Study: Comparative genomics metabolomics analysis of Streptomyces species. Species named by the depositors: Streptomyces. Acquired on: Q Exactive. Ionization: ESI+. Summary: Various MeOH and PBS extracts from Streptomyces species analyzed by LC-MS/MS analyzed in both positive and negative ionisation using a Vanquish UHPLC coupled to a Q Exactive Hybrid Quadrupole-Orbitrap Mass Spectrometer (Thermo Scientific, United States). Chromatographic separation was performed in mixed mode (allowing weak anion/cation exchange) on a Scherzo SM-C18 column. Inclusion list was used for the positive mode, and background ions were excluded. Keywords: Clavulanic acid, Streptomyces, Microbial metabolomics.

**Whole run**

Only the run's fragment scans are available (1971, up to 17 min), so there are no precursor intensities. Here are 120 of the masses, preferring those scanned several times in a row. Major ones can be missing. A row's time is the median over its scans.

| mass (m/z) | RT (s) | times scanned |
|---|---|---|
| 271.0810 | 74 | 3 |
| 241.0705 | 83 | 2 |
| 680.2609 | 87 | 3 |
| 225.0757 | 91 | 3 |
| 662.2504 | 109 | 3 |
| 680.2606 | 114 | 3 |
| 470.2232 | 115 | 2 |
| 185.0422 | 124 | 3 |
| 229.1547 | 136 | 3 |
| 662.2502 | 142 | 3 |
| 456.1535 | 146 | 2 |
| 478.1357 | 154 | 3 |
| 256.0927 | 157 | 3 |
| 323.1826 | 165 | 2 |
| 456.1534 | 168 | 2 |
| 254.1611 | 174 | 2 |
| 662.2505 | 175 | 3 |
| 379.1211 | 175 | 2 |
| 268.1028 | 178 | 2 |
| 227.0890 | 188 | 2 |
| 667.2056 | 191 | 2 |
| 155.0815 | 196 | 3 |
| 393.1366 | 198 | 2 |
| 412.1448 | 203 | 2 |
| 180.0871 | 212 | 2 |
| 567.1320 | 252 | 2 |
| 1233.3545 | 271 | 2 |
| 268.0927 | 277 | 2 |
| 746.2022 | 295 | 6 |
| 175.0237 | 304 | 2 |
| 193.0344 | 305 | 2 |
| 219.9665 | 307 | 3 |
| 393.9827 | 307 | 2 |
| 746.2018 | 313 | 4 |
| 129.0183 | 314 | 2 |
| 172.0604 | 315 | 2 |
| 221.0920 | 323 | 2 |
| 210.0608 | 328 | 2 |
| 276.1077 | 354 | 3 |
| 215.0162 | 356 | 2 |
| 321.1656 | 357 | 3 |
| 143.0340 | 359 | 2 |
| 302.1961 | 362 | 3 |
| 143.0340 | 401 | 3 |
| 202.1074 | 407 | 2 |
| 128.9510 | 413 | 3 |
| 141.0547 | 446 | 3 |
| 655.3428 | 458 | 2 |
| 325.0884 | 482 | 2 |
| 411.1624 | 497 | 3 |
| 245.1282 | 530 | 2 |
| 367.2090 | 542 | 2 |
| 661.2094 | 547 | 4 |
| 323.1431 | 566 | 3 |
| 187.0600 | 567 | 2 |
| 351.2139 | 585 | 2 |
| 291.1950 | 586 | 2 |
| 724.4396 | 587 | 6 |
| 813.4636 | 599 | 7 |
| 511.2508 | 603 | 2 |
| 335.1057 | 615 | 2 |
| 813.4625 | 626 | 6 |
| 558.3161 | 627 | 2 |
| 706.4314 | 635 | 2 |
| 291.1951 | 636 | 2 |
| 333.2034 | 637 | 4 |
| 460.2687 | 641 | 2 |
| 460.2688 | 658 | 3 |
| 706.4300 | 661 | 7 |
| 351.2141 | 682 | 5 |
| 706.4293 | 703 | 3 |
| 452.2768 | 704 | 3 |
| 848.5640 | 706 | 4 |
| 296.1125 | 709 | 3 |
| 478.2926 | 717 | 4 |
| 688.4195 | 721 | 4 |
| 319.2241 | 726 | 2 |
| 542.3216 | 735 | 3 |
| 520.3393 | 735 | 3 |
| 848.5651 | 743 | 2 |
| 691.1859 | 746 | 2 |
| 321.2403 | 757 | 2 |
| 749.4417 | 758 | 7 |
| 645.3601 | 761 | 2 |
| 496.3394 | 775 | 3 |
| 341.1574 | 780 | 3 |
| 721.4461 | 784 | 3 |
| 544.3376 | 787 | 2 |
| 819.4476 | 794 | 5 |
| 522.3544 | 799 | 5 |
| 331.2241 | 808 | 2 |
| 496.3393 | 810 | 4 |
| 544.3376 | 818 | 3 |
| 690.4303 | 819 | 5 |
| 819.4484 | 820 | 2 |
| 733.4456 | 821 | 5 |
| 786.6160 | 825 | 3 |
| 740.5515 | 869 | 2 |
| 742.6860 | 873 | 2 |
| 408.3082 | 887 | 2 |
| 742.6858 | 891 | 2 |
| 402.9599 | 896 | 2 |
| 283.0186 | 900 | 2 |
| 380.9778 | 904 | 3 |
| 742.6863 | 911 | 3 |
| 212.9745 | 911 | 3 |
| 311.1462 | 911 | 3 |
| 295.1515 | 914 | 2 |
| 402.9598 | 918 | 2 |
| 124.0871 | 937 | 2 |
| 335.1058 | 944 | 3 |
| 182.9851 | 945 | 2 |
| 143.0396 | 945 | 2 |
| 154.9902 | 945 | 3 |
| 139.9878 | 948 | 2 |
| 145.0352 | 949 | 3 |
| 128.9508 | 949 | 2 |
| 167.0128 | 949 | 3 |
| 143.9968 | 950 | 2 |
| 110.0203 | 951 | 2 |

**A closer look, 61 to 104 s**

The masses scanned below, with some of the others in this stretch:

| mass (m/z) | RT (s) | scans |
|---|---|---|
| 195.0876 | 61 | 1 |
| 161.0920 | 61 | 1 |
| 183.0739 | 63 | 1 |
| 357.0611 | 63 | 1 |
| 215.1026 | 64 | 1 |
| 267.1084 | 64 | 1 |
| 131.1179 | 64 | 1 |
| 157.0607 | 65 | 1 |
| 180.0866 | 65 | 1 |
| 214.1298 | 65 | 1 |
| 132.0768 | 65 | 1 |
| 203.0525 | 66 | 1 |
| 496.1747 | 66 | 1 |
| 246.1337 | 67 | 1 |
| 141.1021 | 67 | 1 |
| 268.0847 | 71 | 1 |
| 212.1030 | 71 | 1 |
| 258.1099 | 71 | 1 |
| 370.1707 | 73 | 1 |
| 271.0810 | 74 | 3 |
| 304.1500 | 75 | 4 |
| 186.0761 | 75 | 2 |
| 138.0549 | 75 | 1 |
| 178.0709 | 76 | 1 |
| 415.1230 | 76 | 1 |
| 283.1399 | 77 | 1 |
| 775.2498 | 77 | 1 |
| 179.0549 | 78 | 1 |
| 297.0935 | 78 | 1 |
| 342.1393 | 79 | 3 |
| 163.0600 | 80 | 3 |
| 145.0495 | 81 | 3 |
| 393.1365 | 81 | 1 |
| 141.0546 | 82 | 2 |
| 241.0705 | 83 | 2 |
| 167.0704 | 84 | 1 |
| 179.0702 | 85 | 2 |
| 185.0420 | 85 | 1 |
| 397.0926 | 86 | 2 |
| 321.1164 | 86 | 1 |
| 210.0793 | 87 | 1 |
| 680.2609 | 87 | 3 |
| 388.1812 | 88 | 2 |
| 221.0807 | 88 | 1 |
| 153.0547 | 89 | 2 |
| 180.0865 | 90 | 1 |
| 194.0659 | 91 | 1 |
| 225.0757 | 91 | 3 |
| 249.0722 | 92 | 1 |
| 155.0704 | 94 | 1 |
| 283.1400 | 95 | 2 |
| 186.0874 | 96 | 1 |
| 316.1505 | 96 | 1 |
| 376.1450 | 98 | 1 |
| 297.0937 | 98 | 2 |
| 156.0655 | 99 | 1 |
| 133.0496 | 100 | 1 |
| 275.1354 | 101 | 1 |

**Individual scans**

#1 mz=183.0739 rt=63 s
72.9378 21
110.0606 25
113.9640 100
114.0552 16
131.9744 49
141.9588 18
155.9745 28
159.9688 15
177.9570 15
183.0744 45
Composition C6H12N2NaO3+; not identified further. This ion alone may not settle the call. Much of the strong signal is not assigned to this ion.

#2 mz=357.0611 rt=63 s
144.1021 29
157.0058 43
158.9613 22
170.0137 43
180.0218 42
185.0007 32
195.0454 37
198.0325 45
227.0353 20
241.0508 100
Probably not a sample metabolite as such: iron adduct ion, FeC12H19N3O6+.

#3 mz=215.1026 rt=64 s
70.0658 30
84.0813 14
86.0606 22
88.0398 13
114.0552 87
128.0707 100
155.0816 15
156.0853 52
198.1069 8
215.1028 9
Likely formula C9H14N2O4 ([M+H]+, ion C9H15N2O4+).
Peak formulas, by exact mass:
m/z 70.0658 C4H8N+
m/z 84.0813 C5H10N+
m/z 86.0606 C4H8NO+
m/z 88.0398 C3H6NO2+
m/z 114.0552 C5H8NO2+
m/z 128.0707 C6H10NO2+ loss of C3H5NO2
m/z 155.0816 C7H11N2O2+ loss of C2H4O2
m/z 215.1028 precursor

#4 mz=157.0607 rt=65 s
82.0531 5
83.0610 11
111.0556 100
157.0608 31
[M+H]+ of C6H8N2O3, probably O=C(O)C(O)Cc1c[nH]cn1. Class: Azoles.
Peak formulas, by exact mass:
m/z 83.0610 C4H7N2+ (piece *Cc1c[nH]cn1)
m/z 111.0556 C5H7N2O+ loss of CH2O2
m/z 157.0608 precursor
Structure candidates for C6H8N2O3 [M+H]+, most likely first:
80% O=C(O)C(O)Cc1c[nH]cn1
20% not listed

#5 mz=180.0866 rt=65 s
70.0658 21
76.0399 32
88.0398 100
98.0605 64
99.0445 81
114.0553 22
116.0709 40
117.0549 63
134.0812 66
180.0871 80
Likely formula C6H13NO5 ([M+H]+, ion C6H14NO5+).
Peak formulas, by exact mass:
m/z 70.0658 C4H8N+
m/z 76.0399 C2H6NO2+
m/z 88.0398 C3H6NO2+ loss of C3H8O3
m/z 98.0605 C5H8NO+
m/z 99.0445 C5H7O2+
m/z 114.0553 C5H8NO2+
m/z 116.0709 C5H10NO2+ loss of CH2O2 + H2O
m/z 117.0549 C5H9O3+ loss of CH5NO2
m/z 134.0812 C5H12NO3+ loss of CH2O2
m/z 180.0871 precursor

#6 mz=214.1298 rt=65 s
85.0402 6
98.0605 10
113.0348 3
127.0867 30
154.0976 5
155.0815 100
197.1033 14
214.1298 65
Likely formula C8H15N5O2 ([M+H]+, ion C8H16N5O2+). Class: Carboxylic acids and derivatives.
Peak formulas, by exact mass:
m/z 85.0402 C3H5N2O+
m/z 98.0605 C5H8NO+
m/z 127.0867 C6H11N2O+ loss of C2H5N3O
m/z 154.0976 C7H12N3O+ loss of CH4N2O
m/z 155.0815 C7H11N2O2+ loss of CH5N3
m/z 197.1033 C8H13N4O2+ loss of NH3
m/z 214.1298 precursor
Structure candidates for C8H15N5O2 [M+H]+, most likely first:
46% 2-[3-[(2S)-3,6-dioxopiperazin-2-yl]propyl]guanidine, NC(N)=NCCCC1NC(=O)CNC1=O
54% not listed

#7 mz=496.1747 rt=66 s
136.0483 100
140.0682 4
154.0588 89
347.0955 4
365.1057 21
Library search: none. Ranked ion formulas (unconfirmed): C22H30N3O8S+, score 0.32.

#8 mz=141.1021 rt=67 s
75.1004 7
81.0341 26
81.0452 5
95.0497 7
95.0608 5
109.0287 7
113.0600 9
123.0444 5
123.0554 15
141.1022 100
Composition C7H13N2O+; not identified further.
Peak formulas, by exact mass:
m/z 81.0341 C5H5O+ loss of C2H8N2
m/z 81.0452 C4H5N2+ loss of C3H8O
m/z 95.0497 C6H7O+ loss of CH6N2
m/z 95.0608 C5H7N2+ loss of C2H6O
m/z 141.1022 precursor

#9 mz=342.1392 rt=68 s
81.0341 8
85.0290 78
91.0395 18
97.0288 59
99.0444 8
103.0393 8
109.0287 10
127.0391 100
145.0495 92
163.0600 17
Likely formula C12H20O10 ([M+NH4]+, ion C12H24NO10+).
Peak formulas, by exact mass:
m/z 81.0341 C5H5O+
m/z 85.0290 C4H5O2+
m/z 91.0395 C3H7O3+
m/z 97.0288 C5H5O2+
m/z 99.0444 C5H7O2+
m/z 103.0393 C4H7O3+
m/z 109.0287 C6H5O2+
m/z 127.0391 C6H7O3+
m/z 145.0495 C6H9O4+
m/z 163.0600 C6H11O5+
Structure candidates for C12H20O10 [M+NH4]+, most likely first:
11% bis-fructose 2',1:2,1'-dianhydride, OCC1OC2(COC3(CO2)OC(CO)C(O)C3O)C(O)C1O
10% OCC1OC(O)C(O)C(O)C1OC1OC2COC(C2O)C1O
10% OCC1OC2OCC3(OCC(O)C(O)C3O)OC2C(O)C1O
10% OCC1OC2OC3C(OC(CO)C(O)C3O)OC2C(O)C1O
9% OCC1OC2OCC3(OC(CO)C(O)C3O)OC2C(O)C1O
50% not listed

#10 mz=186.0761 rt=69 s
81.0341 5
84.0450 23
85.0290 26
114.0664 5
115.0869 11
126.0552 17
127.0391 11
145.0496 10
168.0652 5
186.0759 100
Level 4: C8H12NO4+.
Peak formulas, by exact mass:
m/z 81.0341 C5H5O+
m/z 84.0450 C4H6NO+
m/z 85.0290 C4H5O2+
m/z 126.0552 C6H8NO2+ loss of C2H4O2
m/z 127.0391 C6H7O3+ loss of C2H5NO
m/z 145.0496 C6H9O4+ loss of C2H3N
m/z 168.0652 C8H10NO3+ loss of H2O
m/z 186.0759 precursor

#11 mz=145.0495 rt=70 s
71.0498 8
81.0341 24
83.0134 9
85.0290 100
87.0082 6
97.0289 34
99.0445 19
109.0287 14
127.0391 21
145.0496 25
Composition C6H9O4+; not identified further. May be an in-source fragment.
Peak formulas, by exact mass:
m/z 71.0498 C4H7O+ loss of C2H2O3
m/z 81.0341 C5H5O+ loss of CH2O2 + H2O
m/z 83.0134 C4H3O2+ loss of C2H6O2
m/z 85.0290 C4H5O2+ loss of C2H4O2
m/z 87.0082 C3H3O3+ loss of C3H6O
m/z 97.0289 C5H5O2+ loss of CH4O2
m/z 99.0445 C5H7O2+ loss of CH2O2
m/z 109.0287 C6H5O2+ loss of 2 H2O
m/z 127.0391 C6H7O3+ loss of H2O
m/z 145.0496 precursor

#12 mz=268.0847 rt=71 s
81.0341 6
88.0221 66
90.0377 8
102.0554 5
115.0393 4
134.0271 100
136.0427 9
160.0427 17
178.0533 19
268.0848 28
Likely formula C9H17NO6S ([M+H]+, ion C9H18NO6S+).
Peak formulas, by exact mass:
m/z 81.0341 C5H5O+
m/z 88.0221 C3H6NS+
m/z 90.0377 C3H8NS+
m/z 102.0554 C4H8NO2+
m/z 115.0393 C5H7O3+
m/z 134.0271 C4H8NO2S+
m/z 136.0427 C4H10NO2S+
m/z 160.0427 C6H10NO2S+
m/z 178.0533 C6H12NO3S+ loss of C3H6O3
m/z 268.0848 precursor
Structure candidates for C9H17NO6S [M+H]+, most likely first:
45% S-Ribosyl-homocysteine, NC(CCSCC1OC(O)C(O)C1O)C(=O)O
5% NC(CCSCC(O)C(O)C(=O)CO)C(=O)O
50% not listed

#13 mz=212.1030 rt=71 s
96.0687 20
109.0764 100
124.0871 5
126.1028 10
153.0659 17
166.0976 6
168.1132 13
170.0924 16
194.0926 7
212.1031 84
[M+H]+ of C9H13N3O3, probably N-Acetyl-3-methylhistidine, CC(=O)NC(Cc1cncn1C)C(=O)O. Class: Carboxylic acids and derivatives.
Peak formulas, by exact mass:
m/z 109.0764 C6H9N2+
m/z 124.0871 C6H10N3+ loss of C3H4O3
m/z 126.1028 C6H12N3+ loss of C3H2O3
m/z 153.0659 C7H9N2O2+ (piece *C(Cc1cncn1C)C(=O)O)
m/z 166.0976 C8H12N3O+ loss of CH2O2
m/z 168.1132 C8H14N3O+ loss of CO2
m/z 170.0924 C7H12N3O2+ loss of C2H2O
m/z 194.0926 C9H12N3O2+ loss of H2O
m/z 212.1031 precursor
Structure candidates for C9H13N3O3 [M+H]+, most likely first:
71% N-Acetyl-3-methylhistidine, CC(=O)NC(Cc1cncn1C)C(=O)O
7% N-Acetyl-1-methyl-histidine, CC(=O)NC(Cc1cn(C)cn1)C(=O)O
22% not listed

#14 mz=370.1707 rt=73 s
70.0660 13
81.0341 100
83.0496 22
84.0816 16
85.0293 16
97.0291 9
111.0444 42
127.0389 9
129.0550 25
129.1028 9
Ion formula probably C14H28NO10+.
Peak formulas, by exact mass:
m/z 70.0660 C4H8N+
m/z 81.0341 C5H5O+
m/z 83.0496 C5H7O+
m/z 84.0816 C5H10N+
m/z 85.0293 C4H5O2+
m/z 97.0291 C5H5O2+
m/z 111.0444 C6H7O2+
m/z 127.0389 C6H7O3+
m/z 129.0550 C6H9O3+

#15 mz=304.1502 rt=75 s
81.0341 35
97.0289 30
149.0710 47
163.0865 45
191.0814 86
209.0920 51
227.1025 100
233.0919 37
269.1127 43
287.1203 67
Likely formula C12H18N2O6 ([M+NH4]+, ion C12H22N3O6+).
Peak formulas, by exact mass:
m/z 81.0341 C5H5O+
m/z 97.0289 C5H5O2+
m/z 149.0710 C8H9N2O+
m/z 163.0865 C9H11N2O+
m/z 191.0814 C10H11N2O2+
m/z 209.0920 C10H13N2O3+
m/z 227.1025 C10H15N2O4+ loss of C2H7NO2
m/z 233.0919 C12H13N2O3+

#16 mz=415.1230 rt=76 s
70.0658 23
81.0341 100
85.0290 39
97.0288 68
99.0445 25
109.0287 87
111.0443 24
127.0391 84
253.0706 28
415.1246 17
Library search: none. Formula: undetermined. Neutral losses: C6H10O5 to 253.0706. Low-mass fragments fit 127.0391 C6H7O3+, 111.0443 C6H7O2+, 109.0287 C6H5O2+, 99.0445 C5H7O2+, 97.0288 C5H5O2+, 85.0290 C4H5O2+, 81.0341 C5H5O+, 70.0658 C4H8N+.

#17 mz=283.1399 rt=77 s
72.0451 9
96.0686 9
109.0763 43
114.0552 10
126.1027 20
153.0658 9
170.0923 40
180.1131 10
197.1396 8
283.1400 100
Likely formula C12H18N4O4 ([M+H]+, ion C12H19N4O4+). Class: Peptidomimetics.
Peak formulas, by exact mass:
m/z 72.0451 C3H6NO+
m/z 109.0763 C6H9N2+
m/z 114.0552 C5H8NO2+
m/z 126.1027 C6H12N3+
m/z 153.0658 C7H9N2O2+
m/z 170.0923 C7H12N3O2+
m/z 180.1131 C9H14N3O+
m/z 197.1396 C9H17N4O+ loss of C3H2O3
m/z 283.1400 precursor
Structure candidates for C12H18N4O4 [M+H]+, most likely first:
23% CC(=O)NCCC(=O)NC(Cc1cncn1C)C(=O)O (in silico)
77% not listed

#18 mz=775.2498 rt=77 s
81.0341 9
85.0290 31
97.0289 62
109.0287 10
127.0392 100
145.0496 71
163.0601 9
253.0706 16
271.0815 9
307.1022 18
Ion formula probably C30H47O23+.
Peak formulas, by exact mass:
m/z 81.0341 C5H5O+
m/z 85.0290 C4H5O2+
m/z 97.0289 C5H5O2+
m/z 109.0287 C6H5O2+
m/z 127.0392 C6H7O3+
m/z 145.0496 C6H9O4+
m/z 163.0601 C6H11O5+
m/z 253.0706 C12H13O6+
m/z 271.0815 C12H15O7+
Structure candidates, most likely first:
18% OCC1OC(OC2C3COC2C(O)C(OC2C(O)C(CO)OC(OC4C5COC4C(O)C(O)O5)C2O)O3)C(O)C(OC2OC3COC(C3O)C2O)C1O as [M+H]+
5% OCC1OC(OC2C3COC2C(O)C(OC2C(O)C(CO)OC(OC4C5COC4C(O)C(OC4C(O)C(O)OC(CO)C4O)O5)C2O)O3)C(O)C(O)C1O as [M+H-H2O]+
77% not listed

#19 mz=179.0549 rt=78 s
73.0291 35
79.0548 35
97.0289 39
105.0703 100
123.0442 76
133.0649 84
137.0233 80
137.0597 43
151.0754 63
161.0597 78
Likely formula C6H10O6 ([M+H]+, ion C6H11O6+). Much of the strong signal is not assigned to this ion.

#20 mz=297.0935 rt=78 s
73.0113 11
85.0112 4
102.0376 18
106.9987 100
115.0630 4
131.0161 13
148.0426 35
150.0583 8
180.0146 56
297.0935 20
[M+H]+, C10H20N2O4S2, NC(C(=O)O)C(C)(C)SSC(C)(C)C(N)C(=O)O, Penicillamine disulfide [level 2]. Belongs to Organic acids and derivatives / Carboxylic acids and derivatives.
Peak formulas, by exact mass:
m/z 102.0376 C4H8NS+
m/z 106.9987 C3H7S2+
m/z 131.0161 C5H7O2S+
m/z 148.0426 C5H10NO2S+ (piece *SC(C)(C)C(N)C(=O)O)
m/z 150.0583 C5H12NO2S+ (piece *SC(C)(C)C(N)C(=O)O)
m/z 180.0146 C5H10NO2S2+ (piece *SSC(C)(C)C(N)C(=O)O)
m/z 297.0935 precursor

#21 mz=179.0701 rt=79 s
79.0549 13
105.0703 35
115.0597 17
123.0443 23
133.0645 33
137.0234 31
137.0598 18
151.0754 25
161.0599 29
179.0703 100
Composition C10H11O3+; not identified further.
Peak formulas, by exact mass:
m/z 79.0549 C6H7+
m/z 105.0703 C8H9+ loss of C2H2O3
m/z 123.0443 C7H7O2+ loss of C3H4O
m/z 133.0645 C9H9O+ loss of CH2O2
m/z 137.0234 C7H5O3+ loss of C3H6
m/z 137.0598 C8H9O2+ loss of C2H2O
m/z 151.0754 C9H11O2+ loss of CO
m/z 161.0599 C10H9O2+ loss of H2O
m/z 179.0703 precursor

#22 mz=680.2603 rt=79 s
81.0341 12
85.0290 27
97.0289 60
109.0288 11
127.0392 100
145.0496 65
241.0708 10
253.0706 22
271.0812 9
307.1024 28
Likely formula C25H42O20 ([M+NH4]+, ion C25H46NO20+).
Peak formulas, by exact mass:
m/z 81.0341 C5H5O+
m/z 85.0290 C4H5O2+
m/z 97.0289 C5H5O2+
m/z 109.0288 C6H5O2+
m/z 127.0392 C6H7O3+
m/z 145.0496 C6H9O4+
m/z 241.0708 C11H13O6+
m/z 253.0706 C12H13O6+
m/z 271.0812 C12H15O7+
m/z 307.1024 C12H19O9+

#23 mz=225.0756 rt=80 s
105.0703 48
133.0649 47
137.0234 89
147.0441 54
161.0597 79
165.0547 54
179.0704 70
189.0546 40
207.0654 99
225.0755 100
Composition C11H13O5+; not identified further.
Peak formulas, by exact mass:
m/z 105.0703 C8H9+
m/z 133.0649 C9H9O+ loss of C2H4O4
m/z 137.0234 C7H5O3+ loss of C4H8O2
m/z 147.0441 C9H7O2+ loss of C2H6O3
m/z 161.0597 C10H9O2+ loss of CH2O2 + H2O
m/z 165.0547 C9H9O3+ loss of C2H4O2
m/z 179.0704 C10H11O3+ loss of CH2O2
m/z 189.0546 C11H9O3+ loss of 2 H2O
m/z 207.0654 C11H11O4+ loss of H2O
m/z 225.0755 precursor

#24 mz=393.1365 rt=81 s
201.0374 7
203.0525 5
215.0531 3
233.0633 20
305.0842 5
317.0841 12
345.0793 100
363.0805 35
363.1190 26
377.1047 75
Composition C14H26NaO11+; not identified further. This ion alone may not settle the call.

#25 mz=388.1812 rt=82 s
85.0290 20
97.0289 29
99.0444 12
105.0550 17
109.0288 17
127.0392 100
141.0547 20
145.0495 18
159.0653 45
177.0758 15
Likely formula C14H26O11 ([M+NH4]+, ion C14H30NO11+).
Peak formulas, by exact mass:
m/z 85.0290 C4H5O2+
m/z 97.0289 C5H5O2+
m/z 99.0444 C5H7O2+
m/z 105.0550 C4H9O3+
m/z 109.0288 C6H5O2+
m/z 127.0392 C6H7O3+
m/z 141.0547 C7H9O3+
m/z 145.0495 C6H9O4+
m/z 159.0653 C7H11O4+
m/z 177.0758 C7H13O5+

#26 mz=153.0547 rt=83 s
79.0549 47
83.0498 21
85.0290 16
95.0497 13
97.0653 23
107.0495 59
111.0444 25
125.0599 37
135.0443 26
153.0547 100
Likely formula C8H8O3 ([M+H]+, ion C8H9O3+).
Peak formulas, by exact mass:
m/z 79.0549 C6H7+ loss of C2H2O3
m/z 83.0498 C5H7O+ loss of C3H2O2
m/z 85.0290 C4H5O2+ loss of C4H4O
m/z 95.0497 C6H7O+ loss of C2H2O2
m/z 97.0653 C6H9O+ loss of C2O2
m/z 107.0495 C7H7O+ loss of CH2O2
m/z 111.0444 C6H7O2+ loss of C2H2O
m/z 125.0599 C7H9O2+ loss of CO
m/z 135.0443 C8H7O2+ loss of H2O
m/z 153.0547 precursor
Structure candidates for C8H8O3 [M+H]+, most likely first:
6% 6,8a-dihydro-4aH-pyrano[3,2-b]pyran-2-one, O=C1C=CC2OCC=CC2O1
6% CC1OC1C=C1C=CC(=O)O1 (in silico)
3% 5-[(E)-4-hydroxybut-2-enylidene]furan-2-one, O=C1C=CC(=CC=CCO)O1
85% not listed

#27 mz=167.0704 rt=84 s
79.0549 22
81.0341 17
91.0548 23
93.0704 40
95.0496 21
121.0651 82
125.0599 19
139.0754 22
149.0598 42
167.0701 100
Composition C9H11O3+; not identified further.
Peak formulas, by exact mass:
m/z 79.0549 C6H7+ loss of C3H4O3
m/z 81.0341 C5H5O+ loss of C4H6O2
m/z 91.0548 C7H7+ loss of C2H4O3
m/z 93.0704 C7H9+ loss of C2H2O3
m/z 95.0496 C6H7O+ loss of C3H4O2
m/z 121.0651 C8H9O+ loss of CH2O2
m/z 125.0599 C7H9O2+ loss of C2H2O
m/z 139.0754 C8H11O2+ loss of CO
m/z 149.0598 C9H9O2+ loss of H2O
m/z 167.0701 precursor

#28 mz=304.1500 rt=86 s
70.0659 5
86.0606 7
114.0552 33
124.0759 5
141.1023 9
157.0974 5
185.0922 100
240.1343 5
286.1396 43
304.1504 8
[M+H]+ of C12H21N3O6, probably Nicotianamine, NC(CCNC(CCN1CCC1C(=O)O)C(=O)O)C(=O)O. Class: Carboxylic acids and derivatives.
Peak formulas, by exact mass:
m/z 70.0659 C4H8N+
m/z 86.0606 C4H8NO+
m/z 114.0552 C5H8NO2+ (piece *CN1CCC1C(=O)O)
m/z 124.0759 C7H10NO+
m/z 141.1023 C7H13N2O+
m/z 157.0974 C7H13N2O2+
m/z 185.0922 C8H13N2O3+
m/z 240.1343 C11H18N3O3+ loss of CH2O2 + H2O
m/z 286.1396 C12H20N3O5+ loss of H2O
m/z 304.1504 precursor
Structure candidates for C12H21N3O6 [M+H]+, most likely first:
76% Nicotianamine, NC(CCNC(CCN1CCC1C(=O)O)C(=O)O)C(=O)O
24% not listed

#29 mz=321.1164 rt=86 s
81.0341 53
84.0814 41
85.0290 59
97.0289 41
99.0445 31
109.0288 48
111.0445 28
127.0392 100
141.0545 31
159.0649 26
Likely formula C12H18N4O5 ([M+Na]+, ion C12H18N4NaO5+). This ion alone may not settle the call.
Peak formulas, by exact mass:
m/z 81.0341 C5H5O+
m/z 84.0814 C5H10N+
m/z 85.0290 C4H5O2+
m/z 97.0289 C5H5O2+
m/z 99.0445 C5H7O2+
m/z 109.0288 C6H5O2+
m/z 111.0445 C6H7O2+
m/z 127.0392 C6H7O3+
m/z 141.0545 C7H9O3+
m/z 159.0649 C6H8N4Na+

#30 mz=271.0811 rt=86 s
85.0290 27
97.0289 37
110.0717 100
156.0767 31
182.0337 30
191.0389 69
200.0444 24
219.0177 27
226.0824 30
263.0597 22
Ion formula probably C12H15O7+. Much of the strong signal is not assigned to this ion.

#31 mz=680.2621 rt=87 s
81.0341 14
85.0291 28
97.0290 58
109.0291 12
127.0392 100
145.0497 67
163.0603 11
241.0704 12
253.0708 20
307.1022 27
Likely formula C25H42O20 ([M+NH4]+, ion C25H46NO20+).
Peak formulas, by exact mass:
m/z 81.0341 C5H5O+
m/z 85.0291 C4H5O2+
m/z 97.0290 C5H5O2+
m/z 109.0291 C6H5O2+
m/z 127.0392 C6H7O3+
m/z 145.0497 C6H9O4+
m/z 163.0603 C6H11O5+
m/z 253.0708 C12H13O6+

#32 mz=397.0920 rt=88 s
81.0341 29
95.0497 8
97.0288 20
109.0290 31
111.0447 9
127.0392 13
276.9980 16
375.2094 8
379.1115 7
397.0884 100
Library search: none. Ranked ion formulas (unconfirmed): C21H17O8+, score 0.72. The first would be C21H16O8 as [M+H]+. If C21H17O8+: peaks explained: 127.0392 C6H7O3+, 111.0447 C6H7O2+, 109.0290 C6H5O2+, 97.0288 C5H5O2+, 95.0497 C6H7O+, 81.0341 C5H5O+.

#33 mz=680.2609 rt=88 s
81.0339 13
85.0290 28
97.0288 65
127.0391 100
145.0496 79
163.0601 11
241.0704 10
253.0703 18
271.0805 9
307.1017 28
Likely formula C25H42O20 ([M+NH4]+, ion C25H46NO20+).
Peak formulas, by exact mass:
m/z 81.0339 C5H5O+
m/z 85.0290 C4H5O2+
m/z 97.0288 C5H5O2+
m/z 127.0391 C6H7O3+
m/z 145.0496 C6H9O4+
m/z 163.0601 C6H11O5+
m/z 241.0704 C11H13O6+

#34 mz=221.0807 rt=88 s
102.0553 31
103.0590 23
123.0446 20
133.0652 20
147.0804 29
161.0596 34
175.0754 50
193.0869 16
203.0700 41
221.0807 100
Composition C12H13O4+; not identified further.
Peak formulas, by exact mass:
m/z 123.0446 C7H7O2+ loss of C5H6O2
m/z 133.0652 C9H9O+ loss of C3H4O3
m/z 147.0804 C10H11O+ loss of C2H2O3
m/z 161.0596 C10H9O2+ loss of C2H4O2
m/z 175.0754 C11H11O2+ loss of CH2O2
m/z 193.0869 C11H13O3+ loss of CO
m/z 203.0700 C12H11O3+ loss of H2O
m/z 221.0807 precursor

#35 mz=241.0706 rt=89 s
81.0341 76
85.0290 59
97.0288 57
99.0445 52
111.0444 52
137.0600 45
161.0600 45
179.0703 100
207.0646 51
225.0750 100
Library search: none. Formula: undetermined. Low-mass fragments fit 111.0444 C6H7O2+, 99.0445 C5H7O2+, 97.0288 C5H5O2+, 85.0290 C4H5O2+, 81.0341 C5H5O+.

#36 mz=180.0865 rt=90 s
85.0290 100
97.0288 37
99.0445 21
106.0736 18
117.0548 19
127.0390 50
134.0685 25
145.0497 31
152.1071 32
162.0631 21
Likely formula C6H13NO5 ([M+H]+, ion C6H14NO5+).
Peak formulas, by exact mass:
m/z 85.0290 C4H5O2+
m/z 97.0288 C5H5O2+
m/z 99.0445 C5H7O2+
m/z 117.0548 C5H9O3+ loss of CH5NO2
m/z 127.0390 C6H7O3+ loss of 2 H2O + NH3
m/z 145.0497 C6H9O4+ loss of H2O + NH3
Structure candidates for C6H13NO5 [M+H]+, most likely first:
12% 2-amino-6-(hydroxymethyl)oxane-3,4,5-triol, NC1OC(CO)C(O)C(O)C1O
4% 2-amino-2-(hydroxymethyl)oxane-3,4,5-triol, NC1(CO)OCC(O)C(O)C1O
84% not listed

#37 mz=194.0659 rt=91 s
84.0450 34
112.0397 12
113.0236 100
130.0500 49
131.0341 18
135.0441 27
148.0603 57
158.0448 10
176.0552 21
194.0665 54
Likely formula C6H11NO6 ([M+H]+, ion C6H12NO6+). Class: Carboxylic acids and derivatives.
Peak formulas, by exact mass:
m/z 84.0450 C4H6NO+
m/z 112.0397 C5H6NO2+
m/z 113.0236 C5H5O3+
m/z 130.0500 C5H8NO3+ loss of CH2O2 + H2O
m/z 131.0341 C5H7O4+ loss of CH5NO2
m/z 148.0603 C5H10NO4+ loss of CH2O2
m/z 158.0448 C6H8NO4+ loss of 2 H2O
m/z 176.0552 C6H10NO5+ loss of H2O
m/z 194.0665 precursor
Structure candidates for C6H11NO6 [M+H]+, most likely first:
9% 5-amino-2,3-dihydroxyhexanedioic acid, NC(CC(O)C(O)C(=O)O)C(=O)O
9% 2-amino-3,4-dihydroxyhexanedioic acid, NC(C(=O)O)C(O)C(O)CC(=O)O
7% NC(C(=O)O)C(O)CC(O)C(=O)O (in silico)
75% not listed

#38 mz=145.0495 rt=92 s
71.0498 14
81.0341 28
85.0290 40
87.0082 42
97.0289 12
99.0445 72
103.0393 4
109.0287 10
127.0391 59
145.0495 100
Composition C6H9O4+; not identified further.
Peak formulas, by exact mass:
m/z 71.0498 C4H7O+ loss of C2H2O3
m/z 81.0341 C5H5O+ loss of CH2O2 + H2O
m/z 85.0290 C4H5O2+ loss of C2H4O2
m/z 87.0082 C3H3O3+ loss of C3H6O
m/z 97.0289 C5H5O2+ loss of CH4O2
m/z 99.0445 C5H7O2+ loss of CH2O2
m/z 103.0393 C4H7O3+ loss of C2H2O
m/z 109.0287 C6H5O2+ loss of 2 H2O
m/z 127.0391 C6H7O3+ loss of H2O
m/z 145.0495 precursor

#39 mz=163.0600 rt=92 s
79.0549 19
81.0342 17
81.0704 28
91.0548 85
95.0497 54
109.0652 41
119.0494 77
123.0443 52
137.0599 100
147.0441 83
Composition C6H11O5+; not identified further. A better scan would help confirm this. Much of the strong signal is not assigned to this ion.

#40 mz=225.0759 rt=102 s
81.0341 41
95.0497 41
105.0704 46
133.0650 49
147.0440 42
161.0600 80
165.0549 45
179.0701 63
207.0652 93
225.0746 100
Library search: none. Formula: undetermined. Neutral losses: H2O to 207.0652, CH2O2 to 179.0701, C2H4O2 to 165.0549, CH2O2 + H2O to 161.0600. Low-mass fragments fit 105.0704 C8H9+, 95.0497 C6H7O+, 81.0341 C5H5O+.

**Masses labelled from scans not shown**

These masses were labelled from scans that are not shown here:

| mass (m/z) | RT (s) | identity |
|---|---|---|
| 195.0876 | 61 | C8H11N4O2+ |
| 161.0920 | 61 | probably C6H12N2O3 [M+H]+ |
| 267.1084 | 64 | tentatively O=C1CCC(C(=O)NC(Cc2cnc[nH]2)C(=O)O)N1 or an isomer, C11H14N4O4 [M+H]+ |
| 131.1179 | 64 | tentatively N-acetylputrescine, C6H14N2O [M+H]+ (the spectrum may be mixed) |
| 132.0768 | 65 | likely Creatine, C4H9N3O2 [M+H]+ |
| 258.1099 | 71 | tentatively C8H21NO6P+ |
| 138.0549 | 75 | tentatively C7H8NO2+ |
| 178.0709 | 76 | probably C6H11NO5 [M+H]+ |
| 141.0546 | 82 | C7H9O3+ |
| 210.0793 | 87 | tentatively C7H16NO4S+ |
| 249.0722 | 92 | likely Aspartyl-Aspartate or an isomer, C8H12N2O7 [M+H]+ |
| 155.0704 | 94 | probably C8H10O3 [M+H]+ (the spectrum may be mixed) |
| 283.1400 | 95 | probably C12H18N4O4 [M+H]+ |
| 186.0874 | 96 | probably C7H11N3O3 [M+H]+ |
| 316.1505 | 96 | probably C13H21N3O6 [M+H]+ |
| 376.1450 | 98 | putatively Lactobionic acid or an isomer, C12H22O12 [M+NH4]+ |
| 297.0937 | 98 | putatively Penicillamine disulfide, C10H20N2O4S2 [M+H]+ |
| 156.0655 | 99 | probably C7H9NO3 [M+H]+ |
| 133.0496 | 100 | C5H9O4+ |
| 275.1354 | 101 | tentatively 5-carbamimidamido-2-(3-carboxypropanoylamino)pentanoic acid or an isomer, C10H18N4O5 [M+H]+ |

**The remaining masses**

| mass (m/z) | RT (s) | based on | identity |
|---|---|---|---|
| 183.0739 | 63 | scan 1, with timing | probably [M+Na]+ of the molecule that gives 161.0920 (C6H12N2O3) |
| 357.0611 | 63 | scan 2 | probably an iron adduct ion |
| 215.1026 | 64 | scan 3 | probably C9H14N2O4 [M+H]+ |
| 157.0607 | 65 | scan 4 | likely O=C(O)C(O)Cc1c[nH]cn1, C6H8N2O3 [M+H]+ |
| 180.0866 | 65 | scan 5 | probably C6H13NO5 [M+H]+ |
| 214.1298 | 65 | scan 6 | probably C8H15N5O2 [M+H]+ |
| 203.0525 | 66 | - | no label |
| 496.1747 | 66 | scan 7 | no label |
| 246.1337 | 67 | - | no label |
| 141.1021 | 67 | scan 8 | C7H13N2O+ |
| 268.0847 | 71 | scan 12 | probably C9H17NO6S [M+H]+ |
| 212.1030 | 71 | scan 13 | likely N-Acetyl-3-methylhistidine, C9H13N3O3 [M+H]+ |
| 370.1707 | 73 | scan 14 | tentatively C14H28NO10+ |
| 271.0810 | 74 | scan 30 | tentatively C12H15O7+ (the spectrum may be mixed) |
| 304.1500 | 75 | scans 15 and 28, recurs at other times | likely Nicotianamine, C12H21N3O6 [M+H]+ (perhaps background, or a peak's tail) |
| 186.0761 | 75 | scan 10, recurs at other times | C8H12NO4+ (perhaps background, or a peak's tail) |
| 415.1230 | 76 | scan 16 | no label |
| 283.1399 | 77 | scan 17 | probably C12H18N4O4 [M+H]+ |
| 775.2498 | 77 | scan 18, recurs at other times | tentatively C30H47O23+ (perhaps background, or a peak's tail) |
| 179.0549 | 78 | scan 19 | probably C6H10O6 [M+H]+ (the spectrum may be mixed) |
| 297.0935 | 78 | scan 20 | putatively Penicillamine disulfide, C10H20N2O4S2 [M+H]+ |
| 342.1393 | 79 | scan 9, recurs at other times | probably C12H20O10 [M+NH4]+ (perhaps background, or a peak's tail) |
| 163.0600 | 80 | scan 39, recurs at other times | probably C6H11O5+ (the spectrum may be mixed) (perhaps background, or a peak's tail) |
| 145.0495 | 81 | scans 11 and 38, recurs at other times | C6H9O4+ (perhaps background, or a peak's tail) |
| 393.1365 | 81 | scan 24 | probably C14H26NaO11+ |
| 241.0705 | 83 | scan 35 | no label |
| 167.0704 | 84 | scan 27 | C9H11O3+ |
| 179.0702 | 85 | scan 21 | C10H11O3+ |
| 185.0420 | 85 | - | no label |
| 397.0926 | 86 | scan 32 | no label |
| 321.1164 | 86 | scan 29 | probably C12H18N4O5 [M+Na]+ |
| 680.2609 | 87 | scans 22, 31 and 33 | probably C25H42O20 [M+NH4]+ |
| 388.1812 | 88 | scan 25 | probably C14H26O11 [M+NH4]+ |
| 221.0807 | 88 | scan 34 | C12H13O4+ |
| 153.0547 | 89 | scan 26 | probably C8H8O3 [M+H]+ |
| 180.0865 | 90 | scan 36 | probably C6H13NO5 [M+H]+ |
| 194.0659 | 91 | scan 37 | probably C6H11NO6 [M+H]+ |
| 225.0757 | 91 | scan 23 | C11H13O5+ |

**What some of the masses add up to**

- At 61 s, 2 masses probably come from one molecule, C6H12N2O3: 161.0920 [M+H]+ and 183.0739 [M+Na]+.